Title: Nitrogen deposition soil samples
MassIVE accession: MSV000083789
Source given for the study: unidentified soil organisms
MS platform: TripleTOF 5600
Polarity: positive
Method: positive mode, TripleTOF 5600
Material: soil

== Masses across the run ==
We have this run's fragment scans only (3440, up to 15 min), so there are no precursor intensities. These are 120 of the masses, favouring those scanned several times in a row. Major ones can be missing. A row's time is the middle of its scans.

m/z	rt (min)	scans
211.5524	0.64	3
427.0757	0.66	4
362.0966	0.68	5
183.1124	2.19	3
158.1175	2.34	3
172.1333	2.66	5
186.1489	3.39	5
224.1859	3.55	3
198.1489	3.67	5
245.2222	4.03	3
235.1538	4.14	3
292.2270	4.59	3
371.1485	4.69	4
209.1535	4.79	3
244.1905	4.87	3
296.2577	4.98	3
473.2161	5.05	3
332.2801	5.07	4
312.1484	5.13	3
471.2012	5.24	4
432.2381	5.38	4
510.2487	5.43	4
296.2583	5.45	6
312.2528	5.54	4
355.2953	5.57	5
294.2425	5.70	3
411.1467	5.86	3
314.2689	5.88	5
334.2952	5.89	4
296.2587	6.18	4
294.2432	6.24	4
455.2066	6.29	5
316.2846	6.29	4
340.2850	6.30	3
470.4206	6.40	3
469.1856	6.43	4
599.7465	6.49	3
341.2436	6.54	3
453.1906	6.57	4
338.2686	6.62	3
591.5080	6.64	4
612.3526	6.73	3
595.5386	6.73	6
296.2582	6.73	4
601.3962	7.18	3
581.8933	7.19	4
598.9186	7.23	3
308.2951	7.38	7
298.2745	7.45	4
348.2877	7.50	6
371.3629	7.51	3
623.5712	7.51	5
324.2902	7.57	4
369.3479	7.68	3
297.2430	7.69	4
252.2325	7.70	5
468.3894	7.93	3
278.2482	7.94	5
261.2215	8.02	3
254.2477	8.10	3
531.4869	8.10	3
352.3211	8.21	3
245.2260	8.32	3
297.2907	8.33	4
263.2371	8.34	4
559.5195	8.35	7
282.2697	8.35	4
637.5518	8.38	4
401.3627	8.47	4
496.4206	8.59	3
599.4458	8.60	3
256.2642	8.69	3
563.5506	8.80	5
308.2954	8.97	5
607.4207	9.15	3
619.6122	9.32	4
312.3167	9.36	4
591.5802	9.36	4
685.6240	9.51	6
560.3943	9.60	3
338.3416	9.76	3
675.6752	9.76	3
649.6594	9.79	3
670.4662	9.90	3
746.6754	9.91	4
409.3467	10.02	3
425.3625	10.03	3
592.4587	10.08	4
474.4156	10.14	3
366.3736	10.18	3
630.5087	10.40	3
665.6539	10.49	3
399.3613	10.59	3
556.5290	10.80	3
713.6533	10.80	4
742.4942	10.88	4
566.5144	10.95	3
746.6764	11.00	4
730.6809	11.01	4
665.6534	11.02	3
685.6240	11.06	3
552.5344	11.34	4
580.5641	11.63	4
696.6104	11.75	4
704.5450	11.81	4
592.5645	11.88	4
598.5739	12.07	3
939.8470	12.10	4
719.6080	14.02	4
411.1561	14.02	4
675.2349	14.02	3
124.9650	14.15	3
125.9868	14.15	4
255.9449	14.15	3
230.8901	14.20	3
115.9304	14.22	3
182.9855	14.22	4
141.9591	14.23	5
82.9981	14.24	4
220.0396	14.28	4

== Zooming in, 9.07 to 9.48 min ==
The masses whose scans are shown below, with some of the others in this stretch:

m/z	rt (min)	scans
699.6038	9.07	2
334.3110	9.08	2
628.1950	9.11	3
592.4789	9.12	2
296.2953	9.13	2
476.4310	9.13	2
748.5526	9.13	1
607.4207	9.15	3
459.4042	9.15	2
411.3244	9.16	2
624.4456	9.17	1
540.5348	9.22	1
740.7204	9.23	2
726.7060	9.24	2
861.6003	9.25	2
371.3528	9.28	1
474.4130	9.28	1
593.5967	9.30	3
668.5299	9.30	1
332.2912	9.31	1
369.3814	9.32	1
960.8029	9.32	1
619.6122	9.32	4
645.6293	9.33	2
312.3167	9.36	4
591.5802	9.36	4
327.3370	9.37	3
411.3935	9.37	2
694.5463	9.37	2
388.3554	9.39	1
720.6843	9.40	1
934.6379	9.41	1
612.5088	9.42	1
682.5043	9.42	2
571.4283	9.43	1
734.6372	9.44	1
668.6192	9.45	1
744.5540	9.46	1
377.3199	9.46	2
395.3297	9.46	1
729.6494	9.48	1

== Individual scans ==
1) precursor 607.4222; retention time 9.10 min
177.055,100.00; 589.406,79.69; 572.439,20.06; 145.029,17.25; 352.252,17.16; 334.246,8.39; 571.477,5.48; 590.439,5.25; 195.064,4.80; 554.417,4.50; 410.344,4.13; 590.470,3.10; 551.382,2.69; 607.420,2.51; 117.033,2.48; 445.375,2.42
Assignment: Likely formula C35H58O8 ([M+H]+, ion C35H59O8+). Class: Cinnamic acids and derivatives.
Structure candidates for C35H58O8 [M+H]+, most likely first:
  0.13 COc1cc(C=CC(=O)OCC(O)COC(=O)CCCCCCCCCCCCCCCCCCCCCO)ccc1O (in silico)
  0.09 COc1cc(C=CC(=O)OCCCCCCCCCCCCCCCCCCCCCC(=O)OCC(O)CO)ccc1O (in silico)
  0.78 something else
Fragment ions:
  145.029 = C9H5O2+
  177.055 = C10H9O3+
  195.064 = C10H11O4+
  589.406 = C35H57O7+ loss of H2O
  607.420 = C35H59O8+ precursor

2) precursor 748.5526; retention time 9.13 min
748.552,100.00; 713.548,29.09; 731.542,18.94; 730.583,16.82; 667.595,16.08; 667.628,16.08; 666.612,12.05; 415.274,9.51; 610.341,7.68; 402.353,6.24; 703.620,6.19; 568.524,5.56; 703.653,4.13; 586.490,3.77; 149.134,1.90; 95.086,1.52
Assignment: Small ions: 149.134 C11H17+, 95.086 C7H11+. No formula scored well. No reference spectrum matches.

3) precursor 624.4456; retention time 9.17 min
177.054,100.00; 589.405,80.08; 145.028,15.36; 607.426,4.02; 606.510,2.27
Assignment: Elutes with scan 1, and the two masses fit one molecule, C35H58O8, as [M+H]+ there and [M+NH4]+ here. That would make the ion C35H62NO8+.
Structure candidates for C35H58O8 [M+NH4]+, most likely first:
  0.11 COc1cc(C=CC(=O)OCC(O)COC(=O)CCCCCCCCCCCCCCCCCCCCCO)ccc1O (in silico)
  0.05 COc1cc(C=CC(=O)OCCCCCCCCCCCCCCCCCCCCCC(=O)OCC(O)CO)ccc1O (in silico)
  0.84 something else
Fragment ions:
  145.028 = C9H5O2+
  177.054 = C10H9O3+
  589.405 = C35H57O7+ loss of H2O + NH3
  607.426 = C35H59O8+ loss of NH3

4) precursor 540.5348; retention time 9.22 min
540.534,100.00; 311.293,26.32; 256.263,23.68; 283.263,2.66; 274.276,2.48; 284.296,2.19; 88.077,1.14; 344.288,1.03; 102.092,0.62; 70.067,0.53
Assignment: Ion formula C34H70NO3+; adduct and structure open.
Fragment ions:
  88.077 = C4H10NO+
  256.263 = C16H34NO+
  274.276 = C16H36NO2+
  283.263 = C18H35O2+
  284.296 = C18H38NO+
  311.293 = C20H39O2+
  540.534 = C34H70NO3+ precursor

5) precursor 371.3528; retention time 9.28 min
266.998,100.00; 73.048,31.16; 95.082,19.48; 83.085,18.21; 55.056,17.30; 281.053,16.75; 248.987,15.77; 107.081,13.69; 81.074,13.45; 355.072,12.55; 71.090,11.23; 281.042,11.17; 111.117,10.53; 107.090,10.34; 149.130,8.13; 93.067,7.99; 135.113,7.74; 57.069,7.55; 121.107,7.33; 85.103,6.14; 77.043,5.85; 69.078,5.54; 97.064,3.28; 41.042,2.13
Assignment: Small ions: 111.117 C8H15+, 107.081 C3H11N2O2+, 83.085 C6H11+, 57.069 C4H9+. No formula scored well. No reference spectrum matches.

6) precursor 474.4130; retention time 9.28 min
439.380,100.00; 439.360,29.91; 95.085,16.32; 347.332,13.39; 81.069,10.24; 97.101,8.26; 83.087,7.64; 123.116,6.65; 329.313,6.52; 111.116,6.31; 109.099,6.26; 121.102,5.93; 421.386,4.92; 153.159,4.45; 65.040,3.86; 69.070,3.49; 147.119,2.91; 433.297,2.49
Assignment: Small ions: 121.102 C9H13+, 111.116 C8H15+, 97.101 C7H13+, 83.087 C6H11+. Tentative formulas, best first: C27H56NO5+ 0.33. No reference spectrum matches.

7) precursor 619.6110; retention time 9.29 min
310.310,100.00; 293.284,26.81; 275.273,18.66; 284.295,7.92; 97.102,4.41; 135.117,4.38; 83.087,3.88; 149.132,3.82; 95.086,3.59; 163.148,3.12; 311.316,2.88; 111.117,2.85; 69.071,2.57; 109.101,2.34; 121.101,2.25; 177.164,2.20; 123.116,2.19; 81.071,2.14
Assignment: Ion formula C40H79N2O2+; adduct and structure open.
Fragment ions:
  97.102 = C7H13+
  135.117 = C10H15+
  275.273 = C20H35+
  284.295 = C18H38NO+
  293.284 = C20H37O+
  310.310 = C20H40NO+

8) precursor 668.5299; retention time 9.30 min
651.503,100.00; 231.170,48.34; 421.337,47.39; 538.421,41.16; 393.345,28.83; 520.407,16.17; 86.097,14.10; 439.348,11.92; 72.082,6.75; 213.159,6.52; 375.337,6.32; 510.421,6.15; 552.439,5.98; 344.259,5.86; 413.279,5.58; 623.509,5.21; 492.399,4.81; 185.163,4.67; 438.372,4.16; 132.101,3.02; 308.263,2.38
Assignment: Likely formula C36H66N4O6 ([M+NH4]+, ion C36H70N5O6+).
Fragment ions:
  72.082 = C4H10N+
  86.097 = C5H12N+
  213.159 = C11H21N2O2+
  231.170 = C11H23N2O3+
  344.259 = C22H34NO2+
  413.279 = C20H37N4O5+
  421.337 = C20H45N4O5+
  438.372 = C25H48N3O3+
  439.348 = C20H47N4O6+
  492.399 = C25H54N3O6+
  510.421 = C24H56N5O6+
  552.439 = C31H58N3O5+
  623.509 = C35H67N4O5+ loss of CH3NO
  651.503 = C36H67N4O6+ loss of NH3

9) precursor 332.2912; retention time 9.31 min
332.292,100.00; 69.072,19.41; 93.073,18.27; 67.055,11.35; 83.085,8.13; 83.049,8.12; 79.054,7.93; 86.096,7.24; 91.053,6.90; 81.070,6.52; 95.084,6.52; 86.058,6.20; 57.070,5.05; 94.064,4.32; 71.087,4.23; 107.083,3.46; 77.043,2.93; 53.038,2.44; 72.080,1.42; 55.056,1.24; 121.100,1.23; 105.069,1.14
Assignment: Ion formula C20H39NNaO+; adduct and structure open. This ion alone may not settle the call.
Fragment ions:
  53.038 = C4H5+
  55.056 = C4H7+
  57.070 = C4H9+
  67.055 = C5H7+
  71.087 = C5H11+
  72.080 = C4H10N+
  79.054 = C6H7+
  81.070 = C6H9+
  83.049 = C5H7O+
  83.085 = C6H11+
  86.096 = C5H12N+
  94.064 = C4H9NNa+
  332.292 = C20H39NNaO+ precursor

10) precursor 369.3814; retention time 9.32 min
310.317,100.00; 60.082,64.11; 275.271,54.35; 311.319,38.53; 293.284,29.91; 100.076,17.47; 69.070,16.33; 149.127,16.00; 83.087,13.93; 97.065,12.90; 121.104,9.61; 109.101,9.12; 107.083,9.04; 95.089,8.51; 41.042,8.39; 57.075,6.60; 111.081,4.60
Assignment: Likely formula C23H49N2O ([M]+, ion C23H49N2O+). Much of the strong signal is not assigned to this ion.

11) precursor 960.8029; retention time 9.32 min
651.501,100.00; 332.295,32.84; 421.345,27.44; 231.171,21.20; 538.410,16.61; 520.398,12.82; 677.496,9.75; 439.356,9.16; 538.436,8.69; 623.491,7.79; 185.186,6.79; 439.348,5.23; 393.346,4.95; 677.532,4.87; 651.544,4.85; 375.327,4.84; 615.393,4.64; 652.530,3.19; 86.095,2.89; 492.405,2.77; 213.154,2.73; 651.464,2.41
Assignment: Best ion formula, uncertain: C62H106NO6+.
Fragment ions:
  332.295 = C22H38NO+
  375.327 = C25H43O2+
  421.345 = C30H45O+
  439.356 = C30H47O2+
  538.410 = C31H56NO6+
  651.501 = C42H67O5+

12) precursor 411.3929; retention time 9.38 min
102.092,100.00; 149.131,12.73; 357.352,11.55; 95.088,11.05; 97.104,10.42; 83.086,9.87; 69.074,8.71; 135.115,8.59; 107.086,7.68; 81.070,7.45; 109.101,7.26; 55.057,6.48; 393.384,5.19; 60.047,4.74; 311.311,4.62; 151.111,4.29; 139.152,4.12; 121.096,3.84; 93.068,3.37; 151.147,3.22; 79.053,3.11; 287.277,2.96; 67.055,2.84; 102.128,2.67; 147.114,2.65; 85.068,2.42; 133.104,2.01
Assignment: Ion formula C25H51N2O2+; adduct and structure open.
Fragment ions:
  81.070 = C6H9+
  83.086 = C6H11+
  102.092 = C5H12NO+
  107.086 = C8H11+
  109.101 = C8H13+
  149.131 = C11H17+
  151.111 = C10H15O+
  393.384 = C25H49N2O+ loss of H2O

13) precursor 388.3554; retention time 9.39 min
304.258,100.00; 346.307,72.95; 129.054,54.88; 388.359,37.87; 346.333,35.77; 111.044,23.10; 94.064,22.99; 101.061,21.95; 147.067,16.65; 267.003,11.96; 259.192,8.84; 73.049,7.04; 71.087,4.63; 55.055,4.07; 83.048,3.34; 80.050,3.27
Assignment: Likely formula C26H45NO ([M+H]+, ion C26H46NO+). Much of the strong signal is not assigned to this ion.

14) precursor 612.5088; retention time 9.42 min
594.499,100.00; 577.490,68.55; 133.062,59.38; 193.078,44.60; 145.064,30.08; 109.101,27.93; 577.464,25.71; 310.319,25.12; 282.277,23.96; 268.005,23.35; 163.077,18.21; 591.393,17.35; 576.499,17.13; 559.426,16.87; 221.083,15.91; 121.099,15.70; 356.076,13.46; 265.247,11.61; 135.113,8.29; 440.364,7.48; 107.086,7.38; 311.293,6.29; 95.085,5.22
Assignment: Mass differences fit H2O to 594.499. Small ions: 107.086 C8H11+. No formula scored well. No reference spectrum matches.

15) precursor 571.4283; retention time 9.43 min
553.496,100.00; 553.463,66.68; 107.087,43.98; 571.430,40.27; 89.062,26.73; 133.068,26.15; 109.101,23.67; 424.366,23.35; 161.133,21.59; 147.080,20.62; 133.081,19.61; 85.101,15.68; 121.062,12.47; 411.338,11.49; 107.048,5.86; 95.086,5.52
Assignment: Small ions: 161.133 C12H17+, 95.086 C7H11+, 85.101 C6H13+. No formula scored well. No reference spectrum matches.

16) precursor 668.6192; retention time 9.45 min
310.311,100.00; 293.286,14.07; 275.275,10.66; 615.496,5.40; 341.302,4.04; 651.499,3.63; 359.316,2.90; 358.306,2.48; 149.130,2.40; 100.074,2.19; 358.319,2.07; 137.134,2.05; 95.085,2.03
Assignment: Ion formula C41H82NO5+; adduct and structure open.
Fragment ions:
  275.275 = C20H35+
  293.286 = C20H37O+
  310.311 = C20H40NO+

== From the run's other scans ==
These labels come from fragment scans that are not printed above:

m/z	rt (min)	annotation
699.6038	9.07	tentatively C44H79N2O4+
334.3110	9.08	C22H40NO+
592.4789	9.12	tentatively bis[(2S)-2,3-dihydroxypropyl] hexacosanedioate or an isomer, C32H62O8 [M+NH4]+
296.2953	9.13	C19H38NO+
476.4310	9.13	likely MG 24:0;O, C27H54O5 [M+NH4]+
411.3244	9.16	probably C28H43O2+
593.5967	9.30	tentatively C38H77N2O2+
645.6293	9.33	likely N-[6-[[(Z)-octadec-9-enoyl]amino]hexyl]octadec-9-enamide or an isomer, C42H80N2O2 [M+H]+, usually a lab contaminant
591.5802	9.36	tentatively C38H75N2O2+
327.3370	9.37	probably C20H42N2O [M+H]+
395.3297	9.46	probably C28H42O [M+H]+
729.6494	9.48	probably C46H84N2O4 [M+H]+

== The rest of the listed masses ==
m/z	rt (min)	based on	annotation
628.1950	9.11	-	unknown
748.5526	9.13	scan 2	unknown
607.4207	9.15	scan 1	probably C35H58O8 [M+H]+
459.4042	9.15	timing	probably [M+H]+ of the molecule that gives 476.4310 (likely MG 24:0;O)
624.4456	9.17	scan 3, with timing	probably [M+NH4]+ of the molecule that gives 607.4207 (C35H58O8)
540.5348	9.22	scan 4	C34H70NO3+
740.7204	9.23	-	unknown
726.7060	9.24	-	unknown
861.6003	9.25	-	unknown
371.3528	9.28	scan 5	unknown
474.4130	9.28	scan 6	unknown
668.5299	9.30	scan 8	probably C36H66N4O6 [M+NH4]+
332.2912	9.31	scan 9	probably C20H39NNaO+
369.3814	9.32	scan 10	probably C23H49N2O [M]+ (the spectrum may be mixed)
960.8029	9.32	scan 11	tentatively C62H106NO6+
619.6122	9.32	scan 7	C40H79N2O2+
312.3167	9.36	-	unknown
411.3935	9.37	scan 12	C25H51N2O2+
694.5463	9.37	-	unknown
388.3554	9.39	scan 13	probably C26H45NO [M+H]+ (the spectrum may be mixed)
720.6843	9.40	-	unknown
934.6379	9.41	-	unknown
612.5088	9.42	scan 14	unknown
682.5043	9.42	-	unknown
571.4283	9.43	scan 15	unknown
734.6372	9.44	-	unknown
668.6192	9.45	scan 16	C41H82NO5+
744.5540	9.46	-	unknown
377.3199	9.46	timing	probably [M+H-H2O]+ of the molecule that gives 395.3297 (C28H42O)

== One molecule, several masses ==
- At 9.13 min, 2 masses probably come from one molecule, likely MG 24:0;O (C27H54O5): 476.4310 [M+NH4]+ and 459.4042 [M+H]+.
- At 9.15 min, 2 masses probably come from one molecule, C35H58O8: 607.4207 [M+H]+ and 624.4456 [M+NH4]+.
- At 9.46 min, 2 masses probably come from one molecule, C28H42O: 395.3297 [M+H]+ and 377.3199 [M+H-H2O]+.